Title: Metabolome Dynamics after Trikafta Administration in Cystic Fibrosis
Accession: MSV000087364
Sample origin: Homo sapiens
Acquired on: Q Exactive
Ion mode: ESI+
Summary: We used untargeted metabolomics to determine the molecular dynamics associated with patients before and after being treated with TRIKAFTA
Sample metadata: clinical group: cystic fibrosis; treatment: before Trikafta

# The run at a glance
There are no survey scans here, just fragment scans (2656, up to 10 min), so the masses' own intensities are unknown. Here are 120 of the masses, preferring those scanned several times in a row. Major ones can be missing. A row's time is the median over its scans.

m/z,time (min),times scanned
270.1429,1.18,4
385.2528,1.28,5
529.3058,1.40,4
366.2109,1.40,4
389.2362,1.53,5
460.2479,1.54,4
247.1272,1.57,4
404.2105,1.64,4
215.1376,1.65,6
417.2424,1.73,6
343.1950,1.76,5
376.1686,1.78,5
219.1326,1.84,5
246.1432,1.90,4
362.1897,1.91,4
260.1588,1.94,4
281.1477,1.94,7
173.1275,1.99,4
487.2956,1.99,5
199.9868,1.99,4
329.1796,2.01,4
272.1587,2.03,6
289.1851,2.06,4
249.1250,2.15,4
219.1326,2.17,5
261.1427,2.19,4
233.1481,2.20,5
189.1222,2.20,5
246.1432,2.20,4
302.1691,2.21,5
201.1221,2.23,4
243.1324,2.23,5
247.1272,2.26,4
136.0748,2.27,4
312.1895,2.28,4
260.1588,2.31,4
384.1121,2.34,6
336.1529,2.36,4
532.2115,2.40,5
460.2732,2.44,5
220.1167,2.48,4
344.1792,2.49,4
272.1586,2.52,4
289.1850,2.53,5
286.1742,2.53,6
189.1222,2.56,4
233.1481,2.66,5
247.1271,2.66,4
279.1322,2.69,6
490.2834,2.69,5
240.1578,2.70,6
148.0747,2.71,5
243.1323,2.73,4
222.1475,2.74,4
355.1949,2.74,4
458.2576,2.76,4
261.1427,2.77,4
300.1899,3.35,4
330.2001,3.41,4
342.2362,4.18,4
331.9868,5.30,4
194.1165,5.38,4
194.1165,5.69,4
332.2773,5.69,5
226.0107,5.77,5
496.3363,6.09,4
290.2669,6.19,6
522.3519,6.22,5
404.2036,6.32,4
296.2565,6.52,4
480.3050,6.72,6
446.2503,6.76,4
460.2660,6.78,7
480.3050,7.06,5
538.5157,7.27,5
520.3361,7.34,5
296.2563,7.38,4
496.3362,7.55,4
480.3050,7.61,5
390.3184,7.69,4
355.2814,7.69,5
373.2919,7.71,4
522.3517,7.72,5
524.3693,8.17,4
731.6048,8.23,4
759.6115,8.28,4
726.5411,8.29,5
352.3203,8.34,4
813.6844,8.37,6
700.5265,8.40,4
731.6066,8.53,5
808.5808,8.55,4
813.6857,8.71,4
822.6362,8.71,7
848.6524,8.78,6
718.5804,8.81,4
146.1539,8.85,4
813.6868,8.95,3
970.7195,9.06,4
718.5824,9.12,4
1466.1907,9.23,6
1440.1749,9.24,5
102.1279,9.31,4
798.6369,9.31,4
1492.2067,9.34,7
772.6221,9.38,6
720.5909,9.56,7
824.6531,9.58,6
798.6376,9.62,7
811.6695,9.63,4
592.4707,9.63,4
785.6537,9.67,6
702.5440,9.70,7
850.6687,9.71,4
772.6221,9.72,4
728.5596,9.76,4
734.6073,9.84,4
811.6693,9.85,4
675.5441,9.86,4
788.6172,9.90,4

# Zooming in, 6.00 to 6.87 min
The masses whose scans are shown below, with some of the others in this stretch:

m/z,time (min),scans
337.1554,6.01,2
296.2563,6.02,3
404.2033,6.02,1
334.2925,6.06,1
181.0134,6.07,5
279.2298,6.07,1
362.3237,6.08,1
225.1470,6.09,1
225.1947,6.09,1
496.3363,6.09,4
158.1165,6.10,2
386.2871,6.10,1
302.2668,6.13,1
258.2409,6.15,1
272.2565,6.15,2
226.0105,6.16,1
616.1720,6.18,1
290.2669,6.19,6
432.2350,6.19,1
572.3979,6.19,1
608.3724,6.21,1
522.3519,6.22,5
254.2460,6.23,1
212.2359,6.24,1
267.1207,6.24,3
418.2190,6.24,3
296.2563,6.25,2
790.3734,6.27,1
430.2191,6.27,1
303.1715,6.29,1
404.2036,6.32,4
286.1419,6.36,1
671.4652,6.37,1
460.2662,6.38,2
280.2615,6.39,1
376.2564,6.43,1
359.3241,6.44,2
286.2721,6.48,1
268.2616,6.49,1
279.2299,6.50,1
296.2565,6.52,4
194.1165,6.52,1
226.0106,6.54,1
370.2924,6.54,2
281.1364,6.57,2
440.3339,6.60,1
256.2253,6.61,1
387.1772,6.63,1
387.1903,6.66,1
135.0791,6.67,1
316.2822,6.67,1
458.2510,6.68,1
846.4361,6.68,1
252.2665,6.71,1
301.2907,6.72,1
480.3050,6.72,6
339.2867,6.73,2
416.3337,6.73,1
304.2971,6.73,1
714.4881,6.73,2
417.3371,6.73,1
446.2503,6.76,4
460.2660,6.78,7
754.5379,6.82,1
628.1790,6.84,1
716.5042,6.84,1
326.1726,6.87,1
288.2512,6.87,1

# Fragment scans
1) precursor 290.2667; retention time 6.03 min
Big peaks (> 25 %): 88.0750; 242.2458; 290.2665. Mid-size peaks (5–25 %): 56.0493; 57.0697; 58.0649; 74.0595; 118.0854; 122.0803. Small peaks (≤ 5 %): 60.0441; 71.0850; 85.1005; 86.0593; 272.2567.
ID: Ion formula C16H36NO3+; adduct and structure open.
Peaks:
  m/z 56.0493 C3H6N+
  m/z 57.0697 C4H9+
  m/z 58.0649 C3H8N+
  m/z 60.0441 C2H6NO+
  m/z 71.0850 C5H11+
  m/z 74.0595 C3H8NO+
  m/z 86.0593 C4H8NO+
  m/z 88.0750 C4H10NO+
  m/z 118.0854 C5H12NO2+
  m/z 122.0803 C4H12NO3+
  m/z 242.2458 C15H32NO+ loss of CH4O2
  m/z 272.2567 C16H34NO2+ loss of H2O
  m/z 290.2665 precursor

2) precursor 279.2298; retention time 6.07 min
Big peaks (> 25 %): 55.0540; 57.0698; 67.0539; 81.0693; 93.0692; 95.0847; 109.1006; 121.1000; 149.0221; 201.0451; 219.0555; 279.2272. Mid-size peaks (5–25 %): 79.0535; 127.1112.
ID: Ion formula C18H31O2+; adduct and structure open.
Peaks:
  m/z 55.0540 C4H7+
  m/z 57.0698 C4H9+
  m/z 67.0539 C5H7+
  m/z 79.0535 C6H7+
  m/z 81.0693 C6H9+
  m/z 93.0692 C7H9+
  m/z 95.0847 C7H11+
  m/z 109.1006 C8H13+
  m/z 121.1000 C9H13+
  m/z 127.1112 C8H15O+
  m/z 279.2272 precursor

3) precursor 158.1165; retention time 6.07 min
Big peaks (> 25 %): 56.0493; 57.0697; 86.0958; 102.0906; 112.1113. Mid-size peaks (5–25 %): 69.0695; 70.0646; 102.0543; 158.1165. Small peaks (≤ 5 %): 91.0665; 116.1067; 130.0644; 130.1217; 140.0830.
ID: Likely formula C8H15NO2 ([M+H]+, ion C8H16NO2+).
Peaks:
  m/z 56.0493 C3H6N+
  m/z 57.0697 C4H9+
  m/z 69.0695 C5H9+ loss of C3H7NO2
  m/z 70.0646 C4H8N+ loss of C4H8O2
  m/z 86.0958 C5H12N+ loss of C3H4O2
  m/z 102.0543 C4H8NO2+ loss of C4H8
  m/z 102.0906 C5H12NO+ loss of C3H4O
  m/z 112.1113 C7H14N+ loss of CH2O2
  m/z 130.1217 C7H16NO+ loss of CO
  m/z 158.1165 precursor

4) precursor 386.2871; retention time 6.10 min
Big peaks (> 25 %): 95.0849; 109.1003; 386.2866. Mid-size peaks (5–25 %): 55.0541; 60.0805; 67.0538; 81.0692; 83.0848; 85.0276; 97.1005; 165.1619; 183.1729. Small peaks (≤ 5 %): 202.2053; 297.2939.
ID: Ion formula C21H40NO5+; adduct and structure open.
Peaks:
  m/z 55.0541 C4H7+
  m/z 60.0805 C3H10N+
  m/z 67.0538 C5H7+
  m/z 81.0692 C6H9+
  m/z 83.0848 C6H11+
  m/z 85.0276 C4H5O2+
  m/z 95.0849 C7H11+
  m/z 97.1005 C7H13+
  m/z 109.1003 C8H13+
  m/z 165.1619 C12H21+
  m/z 183.1729 C12H23O+
  m/z 386.2866 precursor

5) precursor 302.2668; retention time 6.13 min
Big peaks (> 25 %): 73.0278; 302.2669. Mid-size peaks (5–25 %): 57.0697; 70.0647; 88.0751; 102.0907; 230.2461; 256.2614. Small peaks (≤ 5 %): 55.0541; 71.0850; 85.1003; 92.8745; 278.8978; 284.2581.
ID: Likely formula C17H35NO3 ([M+H]+, ion C17H36NO3+).
Peaks:
  m/z 55.0541 C4H7+
  m/z 57.0697 C4H9+
  m/z 70.0647 C4H8N+
  m/z 71.0850 C5H11+
  m/z 73.0278 C3H5O2+
  m/z 85.1003 C6H13+
  m/z 88.0751 C4H10NO+
  m/z 102.0907 C5H12NO+
  m/z 230.2461 C14H32NO+ loss of C3H4O2
  m/z 256.2614 C16H34NO+ loss of CH2O2
  m/z 302.2669 precursor

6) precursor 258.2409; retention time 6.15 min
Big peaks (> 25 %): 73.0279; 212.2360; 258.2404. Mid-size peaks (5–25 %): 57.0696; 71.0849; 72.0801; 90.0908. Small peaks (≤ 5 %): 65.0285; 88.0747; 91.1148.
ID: Likely formula C15H31NO2 ([M+H]+, ion C15H32NO2+).
Peaks:
  m/z 57.0696 C4H9+
  m/z 71.0849 C5H11+
  m/z 72.0801 C4H10N+
  m/z 73.0279 C3H5O2+
  m/z 88.0747 C4H10NO+
  m/z 90.0908 C4H12NO+
  m/z 212.2360 C14H30N+ loss of CH2O2
  m/z 258.2404 precursor

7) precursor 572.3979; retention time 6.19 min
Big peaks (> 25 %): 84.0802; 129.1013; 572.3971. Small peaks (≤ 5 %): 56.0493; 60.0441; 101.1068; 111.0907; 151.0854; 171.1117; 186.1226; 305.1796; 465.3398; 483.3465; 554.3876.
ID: Likely formula C28H53N5O7 ([M+H]+, ion C28H54N5O7+).
Peaks:
  m/z 84.0802 C5H10N+
  m/z 129.1013 C6H13N2O+
  m/z 305.1796 C12H25N4O5+
  m/z 572.3971 precursor

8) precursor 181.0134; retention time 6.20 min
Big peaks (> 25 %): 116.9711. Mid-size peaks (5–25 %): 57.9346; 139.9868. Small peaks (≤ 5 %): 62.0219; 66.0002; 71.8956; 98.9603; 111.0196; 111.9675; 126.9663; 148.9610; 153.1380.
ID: Reads as inorganic or metal-containing ion.

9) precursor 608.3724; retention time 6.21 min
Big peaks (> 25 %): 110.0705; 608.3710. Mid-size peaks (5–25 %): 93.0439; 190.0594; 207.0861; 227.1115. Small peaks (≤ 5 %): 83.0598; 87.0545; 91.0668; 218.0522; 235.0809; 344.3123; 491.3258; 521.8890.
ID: Likely formula C29H49N7O7 ([M+H]+, ion C29H50N7O7+). Likely class: Polypeptides.
Structure candidates for C29H49N7O7 [M+H]+, most likely first:
  CCCCCCCCCCCCCC(=O)NCC(=O)NC(CC(N)=O)C(=O)NC(Cc1cnc[nH]1)C(=O)NC(C)C(=O)O (in silico) (12%)
  none of these (88%)
Peaks:
  m/z 83.0598 C4H7N2+
  m/z 87.0545 C3H7N2O+
  m/z 93.0439 C5H5N2+
  m/z 110.0705 C5H8N3+
  m/z 190.0594 C9H8N3O2+
  m/z 207.0861 C9H11N4O2+
  m/z 608.3710 precursor

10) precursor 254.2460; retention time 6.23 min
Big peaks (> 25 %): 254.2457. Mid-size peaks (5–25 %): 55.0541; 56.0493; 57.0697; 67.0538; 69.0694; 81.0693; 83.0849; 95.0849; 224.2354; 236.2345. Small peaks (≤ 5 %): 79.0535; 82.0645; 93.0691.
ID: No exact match. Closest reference: SPB 18:1;O2 ([M+H-H2O]+ 282.2791), shifted by -28.0313 (-C2H4). Ion formula C16H32NO+. The formula is firmer than the structure.
Peaks:
  m/z 55.0541 C4H7+
  m/z 56.0493 C3H6N+
  m/z 57.0697 C4H9+
  m/z 67.0538 C5H7+
  m/z 69.0694 C5H9+
  m/z 79.0535 C6H7+
  m/z 81.0693 C6H9+
  m/z 82.0645 C5H8N+
  m/z 83.0849 C6H11+
  m/z 93.0691 C7H9+
  m/z 95.0849 C7H11+
  m/z 224.2354 C15H30N+ loss of CH2O
  m/z 236.2345 C16H30N+ loss of H2O
  m/z 254.2457 precursor

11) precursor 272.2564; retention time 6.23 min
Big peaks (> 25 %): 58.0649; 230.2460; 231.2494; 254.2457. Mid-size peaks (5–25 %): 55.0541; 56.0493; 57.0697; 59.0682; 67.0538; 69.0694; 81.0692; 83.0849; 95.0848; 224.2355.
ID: Likely formula C16H33NO2 ([M+H]+, ion C16H34NO2+).
Structure candidates for C16H33NO2 [M+H]+, most likely first:
  3-dehydrohexadecasphinganine, CCCCCCCCCCCCCC(=O)C(N)CO (16%)
  none of these (84%)
Peaks:
  m/z 55.0541 C4H7+
  m/z 56.0493 C3H6N+
  m/z 57.0697 C4H9+
  m/z 58.0649 C3H8N+
  m/z 67.0538 C5H7+
  m/z 69.0694 C5H9+
  m/z 81.0692 C6H9+
  m/z 83.0849 C6H11+
  m/z 95.0848 C7H11+
  m/z 224.2355 C15H30N+ loss of CH4O2
  m/z 230.2460 C14H32NO+ loss of C2H2O
  m/z 254.2457 C16H32NO+ loss of H2O

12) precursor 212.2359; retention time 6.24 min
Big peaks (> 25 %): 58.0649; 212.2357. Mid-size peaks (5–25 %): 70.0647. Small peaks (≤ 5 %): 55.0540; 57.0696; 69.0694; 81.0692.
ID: Ion formula C14H30N+; adduct and structure open.
Peaks:
  m/z 55.0540 C4H7+
  m/z 57.0696 C4H9+
  m/z 58.0649 C3H8N+
  m/z 69.0694 C5H9+
  m/z 70.0647 C4H8N+
  m/z 81.0692 C6H9+
  m/z 212.2357 precursor

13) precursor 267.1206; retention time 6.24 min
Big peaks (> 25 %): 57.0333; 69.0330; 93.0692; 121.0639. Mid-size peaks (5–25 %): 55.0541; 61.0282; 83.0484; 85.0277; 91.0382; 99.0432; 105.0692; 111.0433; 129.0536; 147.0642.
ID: Ion formula C14H19O5+; adduct and structure open.
Structure candidates for C14H20O6 [M+H-H2O]+, most likely first:
  Cc1ccc(C2OC(CO)C(O)C(C(O)CO)O2)cc1 (6%)
  Cc1ccc(C2OCC(O)C(C(O)C(O)CO)O2)cc1 (6%)
  none of these (88%)
Peaks:
  m/z 55.0541 C4H7+
  m/z 57.0333 C3H5O+
  m/z 61.0282 C2H5O2+
  m/z 69.0330 C4H5O+
  m/z 83.0484 C5H7O+
  m/z 85.0277 C4H5O2+
  m/z 91.0382 C3H7O3+
  m/z 93.0692 C7H9+
  m/z 99.0432 C5H7O2+
  m/z 105.0692 C8H9+
  m/z 111.0433 C6H7O2+
  m/z 121.0639 C8H9O+
  m/z 129.0536 C6H9O3+
  m/z 147.0642 C6H11O4+

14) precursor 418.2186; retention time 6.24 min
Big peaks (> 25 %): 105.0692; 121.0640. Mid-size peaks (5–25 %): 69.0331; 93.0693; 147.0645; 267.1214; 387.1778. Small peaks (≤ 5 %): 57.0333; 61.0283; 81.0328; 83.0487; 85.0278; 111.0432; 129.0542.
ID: Formula C22H29N5O2 ([M+Na]+), rings plus double bonds: 11. No structure assigned.
Peaks:
  m/z 69.0331 C4H5O+
  m/z 93.0693 C7H9+
  m/z 105.0692 C8H9+
  m/z 121.0640 C8H9O+
  m/z 267.1214 C15H15N4O+
  m/z 387.1778 C21H24N4NaO2+ loss of CH5N

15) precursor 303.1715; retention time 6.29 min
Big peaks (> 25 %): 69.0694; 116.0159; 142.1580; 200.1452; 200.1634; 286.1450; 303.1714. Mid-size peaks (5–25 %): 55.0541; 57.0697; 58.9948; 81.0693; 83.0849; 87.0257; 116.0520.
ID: Likely 2-[(2-octyl-1,3-thiazolidine-4-carbonyl)amino]acetic acid, CCCCCCCCC1NC(C(=O)NCC(=O)O)CS1 or a close isomer (C14H26N2O3S, [M+H]+).
Peaks:
  m/z 55.0541 C4H7+
  m/z 57.0697 C4H9+
  m/z 58.9948 C2H3S+
  m/z 69.0694 C5H9+
  m/z 81.0693 C6H9+
  m/z 83.0849 C6H11+
  m/z 87.0257 C4H7S+
  m/z 116.0159 C4H6NOS+
  m/z 116.0520 C5H10NS+
  m/z 142.1580 C9H20N+
  m/z 200.1452 C11H22NS+
  m/z 200.1634 C11H22NO2+
  m/z 286.1450 C14H24NO3S+ loss of NH3
  m/z 303.1714 precursor

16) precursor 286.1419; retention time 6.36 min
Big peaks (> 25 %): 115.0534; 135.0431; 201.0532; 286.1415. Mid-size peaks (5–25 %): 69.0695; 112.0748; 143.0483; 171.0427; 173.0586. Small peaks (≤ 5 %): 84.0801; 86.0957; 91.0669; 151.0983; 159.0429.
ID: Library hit: Piperine; C17H19NO3; [M+H]+; O=C(C=CC=Cc1ccc2c(c1)OCO2)N1CCCCC1.
Peaks:
  m/z 69.0695 C5H9+
  m/z 84.0801 C5H10N+ tetrahydropyridinium (piperidine type)
  m/z 86.0957 C5H12N+
  m/z 112.0748 C6H10NO+
  m/z 115.0534 C9H7+
  m/z 135.0431 C8H7O2+
  m/z 143.0483 C10H7O+
  m/z 159.0429 C10H7O2+
  m/z 171.0427 C11H7O2+
  m/z 173.0586 C11H9O2+
  m/z 201.0532 C12H9O3+ loss of C5H11N
  m/z 286.1415 precursor

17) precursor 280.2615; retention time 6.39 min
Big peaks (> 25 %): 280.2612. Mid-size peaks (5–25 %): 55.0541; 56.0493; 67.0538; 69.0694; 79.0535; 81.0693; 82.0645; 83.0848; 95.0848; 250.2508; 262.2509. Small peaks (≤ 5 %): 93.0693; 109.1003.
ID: Ion formula C18H34NO+; adduct and structure open.
Peaks:
  m/z 55.0541 C4H7+
  m/z 56.0493 C3H6N+
  m/z 67.0538 C5H7+
  m/z 69.0694 C5H9+
  m/z 79.0535 C6H7+
  m/z 81.0693 C6H9+
  m/z 82.0645 C5H8N+
  m/z 83.0848 C6H11+
  m/z 93.0693 C7H9+
  m/z 95.0848 C7H11+
  m/z 109.1003 C8H13+
  m/z 250.2508 C17H32N+ loss of CH2O
  m/z 262.2509 C18H32N+ loss of H2O
  m/z 280.2612 precursor

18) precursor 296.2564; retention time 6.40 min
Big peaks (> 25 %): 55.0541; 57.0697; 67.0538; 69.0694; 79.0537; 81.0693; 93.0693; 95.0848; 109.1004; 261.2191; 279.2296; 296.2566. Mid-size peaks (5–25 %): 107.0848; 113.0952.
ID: Ion formula C18H34NO2+; adduct and structure open.
Peaks:
  m/z 55.0541 C4H7+
  m/z 57.0697 C4H9+
  m/z 67.0538 C5H7+
  m/z 69.0694 C5H9+
  m/z 79.0537 C6H7+
  m/z 81.0693 C6H9+
  m/z 93.0693 C7H9+
  m/z 95.0848 C7H11+
  m/z 107.0848 C8H11+
  m/z 109.1004 C8H13+
  m/z 113.0952 C7H13O+
  m/z 261.2191 C18H29O+ loss of H2O + NH3
  m/z 279.2296 C18H31O2+ loss of NH3
  m/z 296.2566 precursor

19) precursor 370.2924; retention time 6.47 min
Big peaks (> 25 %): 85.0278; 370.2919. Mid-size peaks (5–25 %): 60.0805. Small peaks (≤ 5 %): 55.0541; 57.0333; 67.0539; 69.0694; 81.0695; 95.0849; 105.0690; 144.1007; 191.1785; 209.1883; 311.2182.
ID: Lipid: CAR 14:1 (C21H39NO4, [M+H]+).
Peaks:
  m/z 60.0805 C3H10N+
  m/z 85.0278 C4H5O2+
  m/z 370.2919 precursor

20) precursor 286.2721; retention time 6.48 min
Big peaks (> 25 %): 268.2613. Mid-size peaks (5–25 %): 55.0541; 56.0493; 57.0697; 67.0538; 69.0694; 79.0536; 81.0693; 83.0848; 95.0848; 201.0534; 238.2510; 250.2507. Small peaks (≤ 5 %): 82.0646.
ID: Likely formula C17H35NO2 ([M+H]+, ion C17H36NO2+).
Peaks:
  m/z 55.0541 C4H7+
  m/z 56.0493 C3H6N+
  m/z 57.0697 C4H9+
  m/z 67.0538 C5H7+
  m/z 69.0694 C5H9+
  m/z 79.0536 C6H7+
  m/z 81.0693 C6H9+
  m/z 82.0646 C5H8N+
  m/z 83.0848 C6H11+
  m/z 95.0848 C7H11+
  m/z 238.2510 C16H32N+ loss of CH4O2
  m/z 250.2507 C17H32N+ loss of 2 H2O
  m/z 268.2613 C17H34NO+ loss of H2O

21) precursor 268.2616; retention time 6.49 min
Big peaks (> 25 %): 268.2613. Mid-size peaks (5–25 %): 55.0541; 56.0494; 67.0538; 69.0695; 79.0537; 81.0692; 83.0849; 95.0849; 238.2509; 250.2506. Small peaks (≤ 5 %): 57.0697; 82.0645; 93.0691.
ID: Appears at about the same time as scan 20, and the two masses fit one molecule, C17H35NO2, as [M+H]+ there and [M+H-H2O]+ here. That would make the ion C17H34NO+.
Peaks:
  m/z 55.0541 C4H7+
  m/z 56.0494 C3H6N+
  m/z 57.0697 C4H9+
  m/z 67.0538 C5H7+
  m/z 69.0695 C5H9+
  m/z 79.0537 C6H7+
  m/z 81.0692 C6H9+
  m/z 82.0645 C5H8N+
  m/z 83.0849 C6H11+
  m/z 93.0691 C7H9+
  m/z 95.0849 C7H11+
  m/z 238.2509 C16H32N+ loss of CH2O
  m/z 250.2506 C17H32N+ loss of H2O
  m/z 268.2613 precursor

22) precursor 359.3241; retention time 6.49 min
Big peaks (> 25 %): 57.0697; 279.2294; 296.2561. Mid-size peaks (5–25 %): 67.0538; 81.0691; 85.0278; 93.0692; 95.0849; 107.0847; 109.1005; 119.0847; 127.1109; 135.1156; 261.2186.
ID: Ion formula probably C20H43N2O3+. This spectrum alone may not be enough to confirm it.
Peaks:
  m/z 57.0697 C4H9+
  m/z 67.0538 C5H7+
  m/z 81.0691 C6H9+
  m/z 85.0278 C4H5O2+
  m/z 93.0692 C7H9+
  m/z 95.0849 C7H11+
  m/z 107.0847 C8H11+
  m/z 109.1005 C8H13+
  m/z 119.0847 C9H11+
  m/z 127.1109 C8H15O+
  m/z 135.1156 C10H15+
  m/z 296.2561 C18H34NO2+

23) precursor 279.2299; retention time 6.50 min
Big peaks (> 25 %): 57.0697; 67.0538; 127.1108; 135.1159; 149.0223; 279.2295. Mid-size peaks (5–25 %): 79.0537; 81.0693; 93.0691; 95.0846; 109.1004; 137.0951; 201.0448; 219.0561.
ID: Ion formula C18H31O2+; adduct and structure open.
Peaks:
  m/z 57.0697 C4H9+
  m/z 67.0538 C5H7+
  m/z 79.0537 C6H7+
  m/z 81.0693 C6H9+
  m/z 93.0691 C7H9+
  m/z 95.0846 C7H11+
  m/z 109.1004 C8H13+
  m/z 127.1108 C8H15O+
  m/z 135.1159 C10H15+
  m/z 137.0951 C9H13O+
  m/z 279.2295 precursor

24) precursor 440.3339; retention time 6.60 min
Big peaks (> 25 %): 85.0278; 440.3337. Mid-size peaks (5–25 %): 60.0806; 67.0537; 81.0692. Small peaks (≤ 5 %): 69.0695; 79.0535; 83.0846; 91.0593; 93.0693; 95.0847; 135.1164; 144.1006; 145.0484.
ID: acylcarnitine; CAR 18:2;O; C25H45NO5; [M+H]+.
Peaks:
  m/z 60.0806 C3H10N+
  m/z 67.0537 C5H7+
  m/z 81.0692 C6H9+
  m/z 85.0278 C4H5O2+
  m/z 144.1006 C7H14NO2+
  m/z 440.3337 precursor

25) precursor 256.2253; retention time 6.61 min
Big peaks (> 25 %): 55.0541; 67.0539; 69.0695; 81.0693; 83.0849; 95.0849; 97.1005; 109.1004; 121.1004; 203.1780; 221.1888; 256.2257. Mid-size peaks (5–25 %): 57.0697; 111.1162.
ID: Ion formula C15H30NO2+; adduct and structure open.
Peaks:
  m/z 55.0541 C4H7+
  m/z 57.0697 C4H9+
  m/z 67.0539 C5H7+
  m/z 69.0695 C5H9+
  m/z 81.0693 C6H9+
  m/z 83.0849 C6H11+
  m/z 95.0849 C7H11+
  m/z 97.1005 C7H13+
  m/z 109.1004 C8H13+
  m/z 111.1162 C8H15+
  m/z 121.1004 C9H13+
  m/z 203.1780 C15H23+ loss of 2 H2O + NH3
  m/z 221.1888 C15H25O+ loss of H2O + NH3
  m/z 256.2257 precursor

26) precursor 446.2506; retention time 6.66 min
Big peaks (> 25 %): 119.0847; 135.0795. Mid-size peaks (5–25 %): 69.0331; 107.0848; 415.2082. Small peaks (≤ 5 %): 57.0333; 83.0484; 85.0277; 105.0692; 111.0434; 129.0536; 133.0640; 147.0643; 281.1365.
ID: Likely formula C25H32O6 ([M+NH4]+, ion C25H36NO6+).
Structure candidates for C25H32O6 [M+NH4]+, most likely first:
  Cc1ccc(C2OC(C(O)CO)C3OC(c4ccc(C)c(C)c4)OC(C)C3O2)cc1C (13%)
  Cc1ccc(C2OC3COC(c4ccc(C(C)C)cc4)OC3C(C(O)CO)O2)cc1C (9%)
  Cc1ccc(C2OCC3OC(c4ccc(C(C)C)cc4)OC(C(O)CO)C3O2)cc1C (5%)
  none of these (73%)
Peaks:
  m/z 69.0331 C4H5O+
  m/z 107.0848 C8H11+
  m/z 119.0847 C9H11+
  m/z 135.0795 C9H11O+
  m/z 281.1365 C15H21O5+
  m/z 415.2082 C24H31O6+ loss of CH5N

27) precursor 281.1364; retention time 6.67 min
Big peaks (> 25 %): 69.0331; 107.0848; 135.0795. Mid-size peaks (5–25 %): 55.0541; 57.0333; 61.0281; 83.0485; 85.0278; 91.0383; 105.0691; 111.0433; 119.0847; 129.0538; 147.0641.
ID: Ion formula C15H21O5+; adduct and structure open.
Structure candidates for C15H22O6 [M+H-H2O]+, most likely first:
  Cc1ccc(C2OC(CO)C(O)C(C(O)CO)O2)cc1C (27%)
  Cc1ccc(C2OCC(O)C(C(O)C(O)CO)O2)cc1C (9%)
  Cc1ccc(C2OCC(O)C(C(O)C(O)CO)O2)c(C)c1 (7%)
  none of these (57%)
Peaks:
  m/z 55.0541 C4H7+
  m/z 57.0333 C3H5O+
  m/z 61.0281 C2H5O2+
  m/z 69.0331 C4H5O+
  m/z 83.0485 C5H7O+
  m/z 85.0278 C4H5O2+
  m/z 91.0383 C3H7O3+
  m/z 105.0691 C8H9+
  m/z 107.0848 C8H11+
  m/z 111.0433 C6H7O2+
  m/z 119.0847 C9H11+
  m/z 129.0538 C6H9O3+
  m/z 135.0795 C9H11O+
  m/z 147.0641 C6H11O4+

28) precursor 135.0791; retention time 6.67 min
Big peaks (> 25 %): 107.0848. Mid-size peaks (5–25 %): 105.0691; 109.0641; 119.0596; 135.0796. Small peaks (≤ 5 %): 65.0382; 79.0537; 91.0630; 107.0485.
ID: Ion formula C9H11O+; adduct and structure open. May be an in-source fragment.
Peaks:
  m/z 105.0691 C8H9+ loss of CH2O
  m/z 107.0848 C8H11+ loss of CO
  m/z 109.0641 C7H9O+ loss of C2H2
  m/z 135.0796 precursor

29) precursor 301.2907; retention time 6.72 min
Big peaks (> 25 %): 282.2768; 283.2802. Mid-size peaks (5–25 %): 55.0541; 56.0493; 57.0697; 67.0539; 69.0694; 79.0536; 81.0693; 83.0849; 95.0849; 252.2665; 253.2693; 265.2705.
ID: Likely formula C18H37NO2 ([M+H]+, ion C18H38NO2+). What was isolated is the M+1 isotope of that ion.

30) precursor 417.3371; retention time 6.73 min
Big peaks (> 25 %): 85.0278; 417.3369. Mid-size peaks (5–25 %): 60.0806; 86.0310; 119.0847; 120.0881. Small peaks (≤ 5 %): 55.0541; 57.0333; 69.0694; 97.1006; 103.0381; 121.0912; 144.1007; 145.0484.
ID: Tentatively the lipid CAR 16:0;O (C23H45NO5, [M+H]+). What was isolated is the M+1 isotope of that ion.

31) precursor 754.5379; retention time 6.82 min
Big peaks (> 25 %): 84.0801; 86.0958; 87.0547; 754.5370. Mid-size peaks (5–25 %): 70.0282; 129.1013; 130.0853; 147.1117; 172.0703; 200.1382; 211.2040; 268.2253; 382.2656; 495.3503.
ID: Likely formula C38H71N7O8 ([M+H]+, ion C38H72N7O8+).
Peaks:
  m/z 70.0282 C3H4NO+
  m/z 84.0801 C5H10N+
  m/z 86.0958 C5H12N+
  m/z 87.0547 C3H7N2O+
  m/z 129.1013 C6H13N2O+
  m/z 130.0853 C6H12NO2+
  m/z 147.1117 C6H15N2O2+
  m/z 172.0703 C6H10N3O3+
  m/z 200.1382 C9H18N3O2+
  m/z 211.2040 C14H27O+
  m/z 268.2253 C16H30NO2+
  m/z 495.3503 C26H47N4O5+
  m/z 754.5370 precursor

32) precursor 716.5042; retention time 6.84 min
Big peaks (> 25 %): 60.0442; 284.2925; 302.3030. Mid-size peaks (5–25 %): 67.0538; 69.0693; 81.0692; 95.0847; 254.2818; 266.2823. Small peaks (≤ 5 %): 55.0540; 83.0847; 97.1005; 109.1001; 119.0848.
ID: Ranked ion formulas (unconfirmed): C42H70NO8+, score 0.85. If right, neutral C42H69NO8, [M+H]+. Assuming C42H70NO8+: fragment formulas: 302.3030 C18H40NO2+, 284.2925 C18H38NO+, 266.2823 C18H36N+, 254.2818 C17H36N+, 95.0847 C7H11+, 81.0692 C6H9+, 69.0693 C5H9+, 67.0538 C5H7+, 60.0442 C2H6NO+, 55.0540 C4H7+. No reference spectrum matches.

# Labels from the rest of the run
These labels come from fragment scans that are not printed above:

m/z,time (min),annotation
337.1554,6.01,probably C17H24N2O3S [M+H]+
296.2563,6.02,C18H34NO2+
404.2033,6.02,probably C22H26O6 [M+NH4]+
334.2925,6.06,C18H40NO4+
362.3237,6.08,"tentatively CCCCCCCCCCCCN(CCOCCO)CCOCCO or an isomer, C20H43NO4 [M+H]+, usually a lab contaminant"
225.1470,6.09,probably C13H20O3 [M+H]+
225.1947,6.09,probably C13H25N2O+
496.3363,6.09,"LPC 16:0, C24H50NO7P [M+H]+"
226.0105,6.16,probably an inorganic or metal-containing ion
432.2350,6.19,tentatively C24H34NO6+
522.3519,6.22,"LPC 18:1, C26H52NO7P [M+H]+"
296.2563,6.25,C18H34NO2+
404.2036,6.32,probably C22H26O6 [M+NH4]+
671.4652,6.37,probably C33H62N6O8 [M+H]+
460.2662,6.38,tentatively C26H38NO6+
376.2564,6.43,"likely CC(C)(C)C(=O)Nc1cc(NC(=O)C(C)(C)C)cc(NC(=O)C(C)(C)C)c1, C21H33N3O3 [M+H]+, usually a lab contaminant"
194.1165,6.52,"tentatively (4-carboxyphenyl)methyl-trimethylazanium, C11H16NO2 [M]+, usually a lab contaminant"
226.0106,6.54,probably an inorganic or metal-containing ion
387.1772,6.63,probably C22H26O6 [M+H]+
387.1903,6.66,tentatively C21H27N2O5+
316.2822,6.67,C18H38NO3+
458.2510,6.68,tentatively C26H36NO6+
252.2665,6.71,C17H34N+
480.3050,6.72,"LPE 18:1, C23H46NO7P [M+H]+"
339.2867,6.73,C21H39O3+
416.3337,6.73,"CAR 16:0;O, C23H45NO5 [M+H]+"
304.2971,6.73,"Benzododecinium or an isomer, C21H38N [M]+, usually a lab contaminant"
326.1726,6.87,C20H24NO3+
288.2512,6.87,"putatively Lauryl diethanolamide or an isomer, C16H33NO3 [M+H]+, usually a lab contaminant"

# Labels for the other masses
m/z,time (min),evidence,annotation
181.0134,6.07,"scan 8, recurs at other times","probably an inorganic or metal-containing ion (perhaps background, or a peak's tail)"
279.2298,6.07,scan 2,C18H31O2+
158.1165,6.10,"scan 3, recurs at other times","probably C8H15NO2 [M+H]+ (perhaps background, or a peak's tail)"
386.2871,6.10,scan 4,C21H40NO5+
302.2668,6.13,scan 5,probably C17H35NO3 [M+H]+
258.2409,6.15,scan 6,probably C15H31NO2 [M+H]+
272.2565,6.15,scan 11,probably C16H33NO2 [M+H]+
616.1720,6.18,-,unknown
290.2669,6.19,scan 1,C16H36NO3+
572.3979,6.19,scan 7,probably C28H53N5O7 [M+H]+
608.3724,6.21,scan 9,probably C29H49N7O7 [M+H]+
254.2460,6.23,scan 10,C16H32NO+
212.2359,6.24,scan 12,C14H30N+
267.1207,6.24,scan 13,C14H19O5+
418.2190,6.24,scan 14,probably C22H29N5O2 [M+Na]+
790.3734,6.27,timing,probably [2M+NH4]+ of the molecule that gives 404.2036 (C22H26O6)
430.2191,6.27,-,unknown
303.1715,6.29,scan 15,"likely 2-[(2-octyl-1,3-thiazolidine-4-carbonyl)amino]acetic acid or an isomer, C14H26N2O3S [M+H]+"
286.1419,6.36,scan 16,"putatively Piperine, C17H19NO3 [M+H]+"
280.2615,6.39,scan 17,C18H34NO+
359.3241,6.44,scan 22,tentatively C20H43N2O3+
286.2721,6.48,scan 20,probably C17H35NO2 [M+H]+
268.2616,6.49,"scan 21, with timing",probably [M+H-H2O]+ of the molecule that gives 286.2721 (C17H35NO2)
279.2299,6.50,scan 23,C18H31O2+
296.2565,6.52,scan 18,C18H34NO2+
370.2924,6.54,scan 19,"CAR 14:1, C21H39NO4 [M+H]+"
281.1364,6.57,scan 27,C15H21O5+
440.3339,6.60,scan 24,"CAR 18:2;O, C25H45NO5 [M+H]+"
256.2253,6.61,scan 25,C15H30NO2+
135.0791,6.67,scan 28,C9H11O+
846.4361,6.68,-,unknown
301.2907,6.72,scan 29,perhaps an isotope peak of C18H38NO2+
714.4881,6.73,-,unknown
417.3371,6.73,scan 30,perhaps an isotope peak of C23H46NO5+
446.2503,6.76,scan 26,probably C25H32O6 [M+NH4]+
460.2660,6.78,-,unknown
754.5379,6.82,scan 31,probably C38H71N7O8 [M+H]+
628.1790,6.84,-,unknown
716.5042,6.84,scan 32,unknown

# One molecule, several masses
- At 6.32 min, 2 masses probably come from one molecule, C22H26O6: 404.2036 [M+NH4]+ and 790.3734 [2M+NH4]+.
- At 6.48 min, 2 masses probably come from one molecule, C17H35NO2: 286.2721 [M+H]+ and 268.2616 [M+H-H2O]+.